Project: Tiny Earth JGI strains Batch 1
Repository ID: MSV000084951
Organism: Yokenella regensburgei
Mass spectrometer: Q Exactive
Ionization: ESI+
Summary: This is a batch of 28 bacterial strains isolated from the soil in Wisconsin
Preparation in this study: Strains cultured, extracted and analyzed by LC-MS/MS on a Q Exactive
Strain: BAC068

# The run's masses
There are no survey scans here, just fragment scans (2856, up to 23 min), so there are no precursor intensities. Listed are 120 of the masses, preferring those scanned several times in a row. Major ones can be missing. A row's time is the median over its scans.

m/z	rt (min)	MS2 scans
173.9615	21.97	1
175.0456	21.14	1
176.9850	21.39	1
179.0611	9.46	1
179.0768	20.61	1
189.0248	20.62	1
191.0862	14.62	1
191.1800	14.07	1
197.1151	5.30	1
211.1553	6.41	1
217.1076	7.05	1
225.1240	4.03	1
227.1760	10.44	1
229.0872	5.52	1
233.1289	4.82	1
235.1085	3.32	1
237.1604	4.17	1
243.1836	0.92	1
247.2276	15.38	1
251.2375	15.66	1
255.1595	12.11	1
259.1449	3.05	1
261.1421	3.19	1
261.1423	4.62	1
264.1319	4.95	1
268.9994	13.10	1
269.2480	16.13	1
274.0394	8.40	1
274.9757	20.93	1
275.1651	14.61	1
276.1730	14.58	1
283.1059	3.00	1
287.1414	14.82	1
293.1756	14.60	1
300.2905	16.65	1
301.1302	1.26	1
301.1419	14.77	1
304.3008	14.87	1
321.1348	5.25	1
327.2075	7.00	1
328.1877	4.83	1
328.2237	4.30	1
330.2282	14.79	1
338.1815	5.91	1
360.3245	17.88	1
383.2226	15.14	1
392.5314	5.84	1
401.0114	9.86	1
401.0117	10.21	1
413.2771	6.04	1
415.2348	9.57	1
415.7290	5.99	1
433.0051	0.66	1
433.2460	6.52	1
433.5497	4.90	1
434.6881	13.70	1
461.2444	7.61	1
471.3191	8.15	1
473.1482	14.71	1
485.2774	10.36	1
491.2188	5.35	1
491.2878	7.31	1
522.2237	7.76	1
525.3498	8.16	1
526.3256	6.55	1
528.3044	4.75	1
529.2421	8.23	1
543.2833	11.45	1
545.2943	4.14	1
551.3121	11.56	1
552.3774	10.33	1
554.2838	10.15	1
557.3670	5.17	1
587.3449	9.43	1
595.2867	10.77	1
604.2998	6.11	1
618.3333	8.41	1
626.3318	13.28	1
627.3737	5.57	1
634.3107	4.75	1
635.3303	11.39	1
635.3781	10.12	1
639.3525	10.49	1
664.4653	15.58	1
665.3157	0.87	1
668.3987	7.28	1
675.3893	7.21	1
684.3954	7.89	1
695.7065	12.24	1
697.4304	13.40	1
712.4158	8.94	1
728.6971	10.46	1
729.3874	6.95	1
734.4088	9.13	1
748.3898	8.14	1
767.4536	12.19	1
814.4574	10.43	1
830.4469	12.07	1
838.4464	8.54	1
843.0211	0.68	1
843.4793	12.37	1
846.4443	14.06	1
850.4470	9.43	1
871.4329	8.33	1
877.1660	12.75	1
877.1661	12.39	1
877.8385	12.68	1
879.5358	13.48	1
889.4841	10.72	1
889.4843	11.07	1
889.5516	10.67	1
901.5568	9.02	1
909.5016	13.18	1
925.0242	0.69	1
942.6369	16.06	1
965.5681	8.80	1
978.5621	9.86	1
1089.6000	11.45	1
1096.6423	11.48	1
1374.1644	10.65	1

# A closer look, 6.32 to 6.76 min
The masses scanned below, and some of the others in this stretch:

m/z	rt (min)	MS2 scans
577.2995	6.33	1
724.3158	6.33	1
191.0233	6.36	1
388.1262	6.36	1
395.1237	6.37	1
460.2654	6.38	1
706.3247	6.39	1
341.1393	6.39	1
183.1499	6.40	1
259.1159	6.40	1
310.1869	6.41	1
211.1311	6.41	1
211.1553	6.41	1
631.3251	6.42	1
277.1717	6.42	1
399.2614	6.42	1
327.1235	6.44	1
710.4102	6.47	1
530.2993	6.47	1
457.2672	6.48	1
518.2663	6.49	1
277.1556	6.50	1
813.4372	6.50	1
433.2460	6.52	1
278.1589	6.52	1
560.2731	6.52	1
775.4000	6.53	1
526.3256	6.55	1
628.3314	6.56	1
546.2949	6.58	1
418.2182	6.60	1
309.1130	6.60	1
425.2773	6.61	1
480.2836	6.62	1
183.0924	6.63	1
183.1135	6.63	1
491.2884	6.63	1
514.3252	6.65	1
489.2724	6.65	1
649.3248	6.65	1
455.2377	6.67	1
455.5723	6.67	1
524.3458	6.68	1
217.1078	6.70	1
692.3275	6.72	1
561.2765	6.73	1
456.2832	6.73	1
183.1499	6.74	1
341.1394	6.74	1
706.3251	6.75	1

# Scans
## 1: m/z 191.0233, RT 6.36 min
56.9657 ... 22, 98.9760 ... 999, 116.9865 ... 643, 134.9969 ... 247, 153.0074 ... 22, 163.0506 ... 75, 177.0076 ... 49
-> Likely calcium adduct ion: CaC5H11O5+.

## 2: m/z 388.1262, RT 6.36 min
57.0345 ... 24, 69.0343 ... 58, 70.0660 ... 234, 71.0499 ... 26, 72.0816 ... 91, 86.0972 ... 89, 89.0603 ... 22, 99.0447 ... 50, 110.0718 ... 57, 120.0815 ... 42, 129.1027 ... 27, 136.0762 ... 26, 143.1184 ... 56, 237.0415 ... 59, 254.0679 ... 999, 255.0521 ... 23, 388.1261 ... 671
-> By mass alone: 143.1184 C7H15N2O+, 110.0718 C5H8N3+, 86.0972 C5H12N+, 72.0816 C4H10N+. Formula: undetermined. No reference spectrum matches.

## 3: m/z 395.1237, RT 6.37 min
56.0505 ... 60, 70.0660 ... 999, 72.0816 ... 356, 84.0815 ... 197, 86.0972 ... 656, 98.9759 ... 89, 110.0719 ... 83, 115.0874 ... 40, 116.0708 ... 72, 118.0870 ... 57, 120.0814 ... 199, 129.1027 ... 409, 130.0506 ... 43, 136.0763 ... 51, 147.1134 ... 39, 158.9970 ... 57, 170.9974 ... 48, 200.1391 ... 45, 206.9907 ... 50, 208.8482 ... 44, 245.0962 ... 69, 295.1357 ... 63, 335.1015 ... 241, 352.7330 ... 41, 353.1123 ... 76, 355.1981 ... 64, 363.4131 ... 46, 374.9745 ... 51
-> By mass alone: 136.0763 C8H10NO+, 129.1027 C6H13N2O+, 120.0814 C8H10N+, 118.0870 C5H12NO2+, 116.0708 C5H10NO2+, 110.0719 C5H8N3+, 86.0972 C5H12N+, 84.0815 C5H10N+. Commonly read as 120.0814 (phenylalanine immonium), 86.0972 (leucine or isoleucine immonium), 84.0815 (lysine or pipecolate immonium), though other structures fit. Formula: undetermined. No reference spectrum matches.

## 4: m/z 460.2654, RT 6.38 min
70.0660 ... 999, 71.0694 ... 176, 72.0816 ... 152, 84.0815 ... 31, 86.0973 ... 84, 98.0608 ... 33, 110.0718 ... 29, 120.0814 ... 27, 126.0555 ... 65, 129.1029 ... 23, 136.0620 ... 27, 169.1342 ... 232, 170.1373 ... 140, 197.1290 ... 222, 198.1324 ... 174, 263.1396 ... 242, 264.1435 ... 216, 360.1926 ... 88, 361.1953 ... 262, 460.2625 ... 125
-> Tentative composition C24H35N4O5+. What was isolated is the M+1 isotope of that ion.

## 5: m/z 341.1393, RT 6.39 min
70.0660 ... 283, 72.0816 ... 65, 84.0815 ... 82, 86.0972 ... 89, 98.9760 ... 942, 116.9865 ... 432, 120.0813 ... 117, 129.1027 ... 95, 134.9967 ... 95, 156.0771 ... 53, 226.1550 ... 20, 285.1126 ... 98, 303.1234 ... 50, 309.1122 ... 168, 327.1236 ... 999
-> By mass alone: 156.0771 C6H10N3O2+, 129.1027 C6H13N2O+, 120.0813 C8H10N+, 86.0972 C5H12N+, 84.0815 C5H10N+. Formula: undetermined. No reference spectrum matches.

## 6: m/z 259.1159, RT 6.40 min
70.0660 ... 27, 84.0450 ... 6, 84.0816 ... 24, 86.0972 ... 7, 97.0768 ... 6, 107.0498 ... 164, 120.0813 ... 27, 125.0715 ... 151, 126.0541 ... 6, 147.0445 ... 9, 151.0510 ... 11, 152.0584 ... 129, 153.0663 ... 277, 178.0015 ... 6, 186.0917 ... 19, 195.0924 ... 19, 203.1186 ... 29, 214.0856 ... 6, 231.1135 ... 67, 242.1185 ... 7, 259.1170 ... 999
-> Tentative composition C10H20NaO6+. Another ion of the same compound would help confirm this.

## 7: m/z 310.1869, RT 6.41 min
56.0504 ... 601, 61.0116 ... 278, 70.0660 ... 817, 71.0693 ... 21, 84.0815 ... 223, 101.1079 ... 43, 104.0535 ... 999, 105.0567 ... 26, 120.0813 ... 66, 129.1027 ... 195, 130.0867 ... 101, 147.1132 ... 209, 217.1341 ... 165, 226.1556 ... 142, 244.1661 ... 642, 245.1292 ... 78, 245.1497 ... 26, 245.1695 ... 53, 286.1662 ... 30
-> By mass alone: 147.1132 C6H15N2O2+, 130.0867 C6H12NO2+, 129.1027 C6H13N2O+, 84.0815 C5H10N+. Commonly read as 84.0815 (lysine or pipecolate immonium), though other structures fit. Formula: undetermined. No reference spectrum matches.

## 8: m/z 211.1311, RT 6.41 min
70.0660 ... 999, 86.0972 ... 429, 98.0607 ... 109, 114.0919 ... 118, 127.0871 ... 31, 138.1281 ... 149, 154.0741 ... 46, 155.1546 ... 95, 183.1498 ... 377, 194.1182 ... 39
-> By mass alone: 138.1281 C9H16N+, 86.0972 C5H12N+. Commonly read as 86.0972 (leucine or isoleucine immonium), though other structures fit. Formula: undetermined. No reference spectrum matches.

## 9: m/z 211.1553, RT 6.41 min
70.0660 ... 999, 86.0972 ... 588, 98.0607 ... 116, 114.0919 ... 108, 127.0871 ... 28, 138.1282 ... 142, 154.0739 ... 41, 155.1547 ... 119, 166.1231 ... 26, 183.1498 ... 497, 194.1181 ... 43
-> By mass alone: 155.1547 C9H19N2+, 138.1282 C9H16N+, 114.0919 C6H12NO+, 98.0607 C5H8NO+, 86.0972 C5H12N+. Commonly read as 86.0972 (leucine or isoleucine immonium), though other structures fit. Formula: undetermined. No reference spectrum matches.

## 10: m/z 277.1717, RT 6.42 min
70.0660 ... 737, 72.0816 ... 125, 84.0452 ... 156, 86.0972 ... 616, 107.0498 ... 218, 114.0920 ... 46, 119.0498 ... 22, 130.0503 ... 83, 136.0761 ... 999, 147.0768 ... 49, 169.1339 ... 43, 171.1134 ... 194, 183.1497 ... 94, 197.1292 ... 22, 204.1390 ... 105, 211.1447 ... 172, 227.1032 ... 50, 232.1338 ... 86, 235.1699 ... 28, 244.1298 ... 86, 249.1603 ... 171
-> By mass alone: 171.1134 C8H15N2O2+, 86.0972 C5H12N+, 84.0452 C4H6NO+. Commonly read as 86.0972 (leucine or isoleucine immonium), 84.0452 (glutamate or glutamine fragment), though other structures fit. Formula: undetermined. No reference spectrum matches.

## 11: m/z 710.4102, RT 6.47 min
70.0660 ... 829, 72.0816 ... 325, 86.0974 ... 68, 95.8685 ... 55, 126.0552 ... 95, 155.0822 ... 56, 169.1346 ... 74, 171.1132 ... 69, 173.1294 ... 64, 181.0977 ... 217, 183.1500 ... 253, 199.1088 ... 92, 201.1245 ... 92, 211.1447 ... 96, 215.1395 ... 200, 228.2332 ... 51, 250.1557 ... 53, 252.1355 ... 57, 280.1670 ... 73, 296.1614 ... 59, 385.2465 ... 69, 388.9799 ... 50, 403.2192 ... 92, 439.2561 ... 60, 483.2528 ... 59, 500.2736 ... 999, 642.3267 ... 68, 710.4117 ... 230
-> By mass alone: 173.1294 C8H17N2O2+, 171.1132 C8H15N2O2+, 169.1346 C9H17N2O+, 155.0822 C7H11N2O2+, 126.0552 C6H8NO2+. Formula: undetermined. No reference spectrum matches.

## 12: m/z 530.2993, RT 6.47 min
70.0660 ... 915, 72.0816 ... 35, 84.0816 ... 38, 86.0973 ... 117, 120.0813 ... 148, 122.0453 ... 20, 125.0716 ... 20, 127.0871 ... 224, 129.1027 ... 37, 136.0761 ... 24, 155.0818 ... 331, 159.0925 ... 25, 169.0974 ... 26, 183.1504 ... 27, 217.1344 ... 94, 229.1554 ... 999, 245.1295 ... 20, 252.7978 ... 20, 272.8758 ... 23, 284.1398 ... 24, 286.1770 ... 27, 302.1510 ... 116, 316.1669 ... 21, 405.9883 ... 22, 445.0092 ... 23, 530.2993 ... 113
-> Tentatively CCC(C)C(NC(=O)C1CCCN1C(=O)CNC(=O)C1CCCN1C(=O)C(N)Cc1ccccc1)C(=O)O or a related isomer (C27H39N5O6, [M+H]+). Likely class: Polypeptides.
Fragment ions: 70.0660 C4H8N+; 86.0973 C5H12N+; 120.0813 C8H10N+; 127.0871 C6H11N2O+; 155.0818 C7H11N2O2+; 217.1344 C13H17N2O+; 229.1554 C11H21N2O3+; 302.1510 C16H20N3O3+; 530.2993 precursor
Candidates for C27H39N5O6 [M+H]+, with the chance of each: CCC(C)C(NC(=O)C1CCCN1C(=O)CNC(=O)C1CCCN1C(=O)C(N)Cc1ccccc1)C(=O)O 0.26; CC(C)CC(NC(=O)C1CCCN1C(=O)CNC(=O)C1CCCN1C(=O)C(N)Cc1ccccc1)C(=O)O (in silico) 0.04; not listed 0.70

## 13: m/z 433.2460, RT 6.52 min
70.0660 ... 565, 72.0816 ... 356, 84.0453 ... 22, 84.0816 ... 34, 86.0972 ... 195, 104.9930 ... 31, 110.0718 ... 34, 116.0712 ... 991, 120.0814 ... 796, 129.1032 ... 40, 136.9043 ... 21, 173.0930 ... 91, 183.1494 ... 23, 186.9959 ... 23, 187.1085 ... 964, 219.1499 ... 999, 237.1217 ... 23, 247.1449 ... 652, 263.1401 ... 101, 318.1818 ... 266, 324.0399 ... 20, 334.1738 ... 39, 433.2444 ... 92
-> Tentatively CC(NC(=O)C(NC(=O)C(N)Cc1ccccc1)C(C)C)C(=O)N1CCCC1C(=O)O or a related isomer (C22H32N4O5, [M+H]+). Likely class: Polypeptides.
Fragment ions: 70.0660 C4H8N+; 72.0816 C4H10N+; 86.0972 C5H12N+; 116.0712 C5H10NO2+; 120.0814 C8H10N+; 173.0930 C7H13N2O3+; 187.1085 C8H15N2O3+; 219.1499 C13H19N2O+; 247.1449 C14H19N2O2+; 263.1401 C14H19N2O3+; 318.1818 C17H24N3O3+; 433.2444 precursor
Candidates for C22H32N4O5 [M+H]+, with the chance of each: CC(NC(=O)C(NC(=O)C(N)Cc1ccccc1)C(C)C)C(=O)N1CCCC1C(=O)O 0.31; CC(NC(=O)C(Cc1ccccc1)NC(=O)C(N)C(C)C)C(=O)N1CCCC1C(=O)O (in silico) 0.03; not listed 0.66

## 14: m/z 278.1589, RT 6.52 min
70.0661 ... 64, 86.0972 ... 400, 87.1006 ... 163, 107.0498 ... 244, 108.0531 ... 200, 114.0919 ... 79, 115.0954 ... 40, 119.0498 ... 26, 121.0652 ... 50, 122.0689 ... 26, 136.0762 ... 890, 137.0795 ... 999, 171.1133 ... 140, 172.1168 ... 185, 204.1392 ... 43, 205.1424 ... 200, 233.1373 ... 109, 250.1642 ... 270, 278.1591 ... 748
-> The ion is C15H21N2O3+. What was isolated is the M+1 isotope of that ion.

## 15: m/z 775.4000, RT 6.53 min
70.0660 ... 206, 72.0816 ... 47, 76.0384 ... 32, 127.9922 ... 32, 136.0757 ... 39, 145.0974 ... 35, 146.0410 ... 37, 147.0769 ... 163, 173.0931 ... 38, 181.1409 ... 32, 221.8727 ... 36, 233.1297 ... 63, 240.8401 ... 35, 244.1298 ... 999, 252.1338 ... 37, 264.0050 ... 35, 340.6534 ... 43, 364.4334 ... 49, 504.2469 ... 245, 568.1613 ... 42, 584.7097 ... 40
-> Likely formula C36H54N8O11 ([M+H]+, ion C36H55N8O11+). Likely class: Carboxylic acids and derivatives.
Fragment ions: 70.0660 C4H8N+; 72.0816 C4H10N+; 147.0769 C5H11N2O3+; 233.1297 C13H17N2O2+; 244.1298 C10H18N3O4+

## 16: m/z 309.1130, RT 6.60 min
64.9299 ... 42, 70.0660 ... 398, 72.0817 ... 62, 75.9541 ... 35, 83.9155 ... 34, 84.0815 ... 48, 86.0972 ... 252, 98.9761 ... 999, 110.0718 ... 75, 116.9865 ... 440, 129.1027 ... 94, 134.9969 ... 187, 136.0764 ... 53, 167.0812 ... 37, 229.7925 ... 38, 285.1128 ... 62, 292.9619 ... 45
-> By mass alone: 136.0764 C8H10NO+, 129.1027 C6H13N2O+, 110.0718 C5H8N3+, 86.0972 C5H12N+. Commonly read as 86.0972 (leucine or isoleucine immonium), though other structures fit. Formula: undetermined. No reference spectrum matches.

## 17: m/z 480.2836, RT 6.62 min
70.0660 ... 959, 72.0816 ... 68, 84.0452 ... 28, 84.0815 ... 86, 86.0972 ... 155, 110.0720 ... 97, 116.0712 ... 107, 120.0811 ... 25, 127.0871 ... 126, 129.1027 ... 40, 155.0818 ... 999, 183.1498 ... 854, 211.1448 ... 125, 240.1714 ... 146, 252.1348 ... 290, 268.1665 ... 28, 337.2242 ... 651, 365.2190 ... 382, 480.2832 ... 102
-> Tentatively CCC(C)C(NC(=O)C1CCCN1C(=O)CNC(=O)C1CCCN1)C(=O)N1CCCC1C(=O)O or a related isomer (C23H37N5O6, [M+H]+).
Fragment ions: 70.0660 C4H8N+; 72.0816 C4H10N+; 84.0815 C5H10N+; 86.0972 C5H12N+; 110.0720 C5H8N3+; 116.0712 C5H10NO2+; 127.0871 C6H11N2O+; 155.0818 C7H11N2O2+; 183.1498 C10H19N2O+; 211.1448 C11H19N2O2+; 240.1714 C12H22N3O2+; 252.1348 C12H18N3O3+; 337.2242 C17H29N4O3+; 365.2190 C18H29N4O4+; 480.2832 precursor

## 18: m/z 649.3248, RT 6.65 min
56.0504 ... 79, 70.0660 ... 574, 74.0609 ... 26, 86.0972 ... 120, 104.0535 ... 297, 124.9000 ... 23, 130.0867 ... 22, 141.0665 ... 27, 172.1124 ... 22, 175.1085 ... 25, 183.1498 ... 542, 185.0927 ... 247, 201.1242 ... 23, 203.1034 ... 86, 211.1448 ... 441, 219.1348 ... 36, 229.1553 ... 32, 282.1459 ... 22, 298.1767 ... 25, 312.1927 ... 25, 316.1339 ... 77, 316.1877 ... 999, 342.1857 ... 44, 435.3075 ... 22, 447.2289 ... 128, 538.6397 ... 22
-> Likely formula C27H48N6O10S ([M+H]+, ion C27H49N6O10S+).
Fragment ions: 56.0504 C3H6N+; 70.0660 C4H8N+; 86.0972 C5H12N+; 104.0535 C4H10NS+; 183.1498 C10H19N2O+; 185.0927 C8H13N2O3+; 203.1034 C8H15N2O4+; 211.1448 C11H19N2O2+; 316.1877 C14H26N3O5+

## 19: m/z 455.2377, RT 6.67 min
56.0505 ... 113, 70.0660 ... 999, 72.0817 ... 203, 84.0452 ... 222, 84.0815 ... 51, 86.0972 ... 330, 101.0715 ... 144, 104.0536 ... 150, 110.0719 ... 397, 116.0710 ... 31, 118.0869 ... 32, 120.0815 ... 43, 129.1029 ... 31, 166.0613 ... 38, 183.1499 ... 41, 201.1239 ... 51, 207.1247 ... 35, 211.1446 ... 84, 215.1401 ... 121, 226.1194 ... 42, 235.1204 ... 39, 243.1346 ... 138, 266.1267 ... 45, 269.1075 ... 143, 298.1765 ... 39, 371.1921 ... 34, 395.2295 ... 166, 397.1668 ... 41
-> By mass alone: 110.0719 C5H8N3+, 101.0715 C4H9N2O+, 86.0972 C5H12N+, 84.0815 C5H10N+. Commonly read as 110.0719 (histidine immonium), 86.0972 (leucine or isoleucine immonium), though other structures fit. Formula: undetermined. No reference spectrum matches.

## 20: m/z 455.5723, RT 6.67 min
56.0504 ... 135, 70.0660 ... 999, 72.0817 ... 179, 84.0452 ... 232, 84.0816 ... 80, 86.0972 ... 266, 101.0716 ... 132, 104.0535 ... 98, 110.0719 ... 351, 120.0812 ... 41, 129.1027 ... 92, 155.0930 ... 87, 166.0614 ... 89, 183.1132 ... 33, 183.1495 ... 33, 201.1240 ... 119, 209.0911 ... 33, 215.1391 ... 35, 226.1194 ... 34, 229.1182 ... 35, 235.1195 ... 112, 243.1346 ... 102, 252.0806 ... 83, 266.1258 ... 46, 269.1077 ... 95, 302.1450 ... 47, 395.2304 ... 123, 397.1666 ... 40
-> By mass alone: 166.0614 C7H8N3O2+, 155.0930 C6H11N4O+, 129.1027 C6H13N2O+, 110.0719 C5H8N3+, 101.0716 C4H9N2O+, 86.0972 C5H12N+, 84.0816 C5H10N+, 84.0452 C4H6NO+. Commonly read as 110.0719 (histidine immonium), 86.0972 (leucine or isoleucine immonium), 84.0452 (glutamate or glutamine fragment), though other structures fit. Formula: undetermined. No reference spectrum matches.

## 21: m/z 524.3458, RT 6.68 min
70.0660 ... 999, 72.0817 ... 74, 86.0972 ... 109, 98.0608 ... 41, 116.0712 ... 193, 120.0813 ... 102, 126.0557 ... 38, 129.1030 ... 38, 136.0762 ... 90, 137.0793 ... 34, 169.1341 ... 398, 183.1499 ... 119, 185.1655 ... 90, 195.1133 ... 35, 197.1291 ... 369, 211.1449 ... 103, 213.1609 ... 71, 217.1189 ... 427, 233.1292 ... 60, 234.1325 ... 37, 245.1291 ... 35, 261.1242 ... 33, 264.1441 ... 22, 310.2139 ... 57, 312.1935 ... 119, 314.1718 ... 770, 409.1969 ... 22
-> Tentatively CC(C)CC(NC(=O)C(N)C(C)C)C(=O)N1CCCC1C(=O)NC(C(=O)N1CCCC1C(=O)O)C(C)C or a related isomer (C26H45N5O6, [M+H]+). Likely class: Polypeptides.
Fragment ions: 70.0660 C4H8N+; 72.0817 C4H10N+; 86.0972 C5H12N+; 98.0608 C5H8NO+; 116.0712 C5H10NO2+; 120.0813 C8H10N+; 136.0762 C8H10NO+; 169.1341 C9H17N2O+; 183.1499 C10H19N2O+; 185.1655 C10H21N2O+; 197.1291 C10H17N2O2+; 211.1449 C11H19N2O2+; 213.1609 C11H21N2O2+; 217.1189 C9H17N2O4+; 233.1292 C13H17N2O2+; 310.2139 C16H28N3O3+; 312.1935 C15H26N3O4+; 314.1718 C14H24N3O5+

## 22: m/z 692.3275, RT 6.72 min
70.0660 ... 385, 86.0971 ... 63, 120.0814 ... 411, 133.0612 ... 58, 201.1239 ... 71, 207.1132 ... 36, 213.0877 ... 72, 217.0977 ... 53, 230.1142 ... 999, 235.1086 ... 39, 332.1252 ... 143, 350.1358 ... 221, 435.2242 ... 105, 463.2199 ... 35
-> Likely formula C31H45N7O11 ([M+H]+, ion C31H46N7O11+).
Fragment ions: 70.0660 C4H8N+; 86.0971 C5H12N+; 120.0814 C8H10N+; 133.0612 C4H9N2O3+; 201.1239 C9H17N2O3+; 213.0877 C9H13N2O4+; 217.0977 C12H13N2O2+; 230.1142 C9H16N3O4+; 332.1252 C16H18N3O5+; 350.1358 C16H20N3O6+
Candidates for C31H45N7O11 [M+H]+, with the chance of each: CCC(C)C(NC(=O)C(CC(=O)O)NC(=O)C(CO)NC(=O)C(N)Cc1ccccc1)C(=O)N1CCCC1C(=O)NC(CC(N)=O)C(=O)O (in silico) 0.16; not listed 0.84

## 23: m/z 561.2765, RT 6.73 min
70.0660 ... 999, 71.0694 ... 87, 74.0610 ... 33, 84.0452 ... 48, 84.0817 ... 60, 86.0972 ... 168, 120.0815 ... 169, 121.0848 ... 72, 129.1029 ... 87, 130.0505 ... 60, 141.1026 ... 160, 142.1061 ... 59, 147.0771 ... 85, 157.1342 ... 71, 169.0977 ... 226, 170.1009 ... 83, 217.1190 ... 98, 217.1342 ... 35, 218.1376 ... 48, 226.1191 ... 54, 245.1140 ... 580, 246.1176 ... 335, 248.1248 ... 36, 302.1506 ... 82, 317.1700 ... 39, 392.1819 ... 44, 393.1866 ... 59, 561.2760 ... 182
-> By mass alone: 169.0977 C8H13N2O2+, 157.1342 C8H17N2O+, 147.0771 C5H11N2O3+, 141.1026 C7H13N2O+, 130.0505 C5H8NO3+, 129.1029 C6H13N2O+, 120.0815 C8H10N+, 86.0972 C5H12N+. Commonly read as 120.0815 (phenylalanine immonium), 86.0972 (leucine or isoleucine immonium), though other structures fit. Formula: undetermined. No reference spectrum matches.

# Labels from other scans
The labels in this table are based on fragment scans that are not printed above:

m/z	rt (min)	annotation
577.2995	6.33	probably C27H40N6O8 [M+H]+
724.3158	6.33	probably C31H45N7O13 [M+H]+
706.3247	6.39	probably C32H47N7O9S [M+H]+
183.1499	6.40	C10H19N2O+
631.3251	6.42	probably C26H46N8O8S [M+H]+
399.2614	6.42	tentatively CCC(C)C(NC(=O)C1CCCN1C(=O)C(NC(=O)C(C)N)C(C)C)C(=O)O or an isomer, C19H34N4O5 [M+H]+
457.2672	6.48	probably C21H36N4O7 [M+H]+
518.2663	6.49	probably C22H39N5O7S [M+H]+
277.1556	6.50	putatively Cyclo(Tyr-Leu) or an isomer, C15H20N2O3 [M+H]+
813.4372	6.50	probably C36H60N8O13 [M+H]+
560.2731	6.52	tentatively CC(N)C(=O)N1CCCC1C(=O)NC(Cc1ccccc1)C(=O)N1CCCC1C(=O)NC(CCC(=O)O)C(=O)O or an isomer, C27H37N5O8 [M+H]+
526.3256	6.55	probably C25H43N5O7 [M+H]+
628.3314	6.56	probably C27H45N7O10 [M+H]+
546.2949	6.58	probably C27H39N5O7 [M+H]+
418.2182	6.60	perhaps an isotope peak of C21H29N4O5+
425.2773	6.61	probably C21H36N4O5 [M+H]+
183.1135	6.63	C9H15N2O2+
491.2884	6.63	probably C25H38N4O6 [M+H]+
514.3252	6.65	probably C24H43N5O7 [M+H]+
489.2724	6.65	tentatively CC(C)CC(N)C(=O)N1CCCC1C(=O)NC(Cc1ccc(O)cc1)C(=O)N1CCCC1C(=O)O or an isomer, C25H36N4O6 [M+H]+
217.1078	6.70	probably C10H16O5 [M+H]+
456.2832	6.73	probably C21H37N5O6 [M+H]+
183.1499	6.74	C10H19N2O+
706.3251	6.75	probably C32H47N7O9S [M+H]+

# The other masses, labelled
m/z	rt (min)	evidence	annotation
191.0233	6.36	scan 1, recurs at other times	probably a calcium adduct ion (perhaps background, or a peak's tail)
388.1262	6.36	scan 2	unknown
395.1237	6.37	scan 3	unknown
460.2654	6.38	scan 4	perhaps an isotope peak of C24H35N4O5+
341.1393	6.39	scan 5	unknown
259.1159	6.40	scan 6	tentatively C10H20NaO6+
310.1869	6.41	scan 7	unknown
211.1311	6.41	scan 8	unknown
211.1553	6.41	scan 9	unknown
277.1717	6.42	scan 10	unknown
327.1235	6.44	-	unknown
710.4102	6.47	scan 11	unknown
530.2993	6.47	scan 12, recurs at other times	tentatively CCC(C)C(NC(=O)C1CCCN1C(=O)CNC(=O)C1CCCN1C(=O)C(N)Cc1ccccc1)C(=O)O or an isomer, C27H39N5O6 [M+H]+ (perhaps background, or a peak's tail)
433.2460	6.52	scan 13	tentatively CC(NC(=O)C(NC(=O)C(N)Cc1ccccc1)C(C)C)C(=O)N1CCCC1C(=O)O or an isomer, C22H32N4O5 [M+H]+
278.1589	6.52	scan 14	perhaps an isotope peak of C15H21N2O3+
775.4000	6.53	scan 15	probably C36H54N8O11 [M+H]+
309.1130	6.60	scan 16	unknown
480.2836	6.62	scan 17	tentatively CCC(C)C(NC(=O)C1CCCN1C(=O)CNC(=O)C1CCCN1)C(=O)N1CCCC1C(=O)O or an isomer, C23H37N5O6 [M+H]+
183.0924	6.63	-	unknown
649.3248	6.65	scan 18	probably C27H48N6O10S [M+H]+
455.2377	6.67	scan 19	unknown
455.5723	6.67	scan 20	unknown
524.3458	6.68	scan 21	tentatively CC(C)CC(NC(=O)C(N)C(C)C)C(=O)N1CCCC1C(=O)NC(C(=O)N1CCCC1C(=O)O)C(C)C or an isomer, C26H45N5O6 [M+H]+
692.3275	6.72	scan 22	probably C31H45N7O11 [M+H]+
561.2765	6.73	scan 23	unknown
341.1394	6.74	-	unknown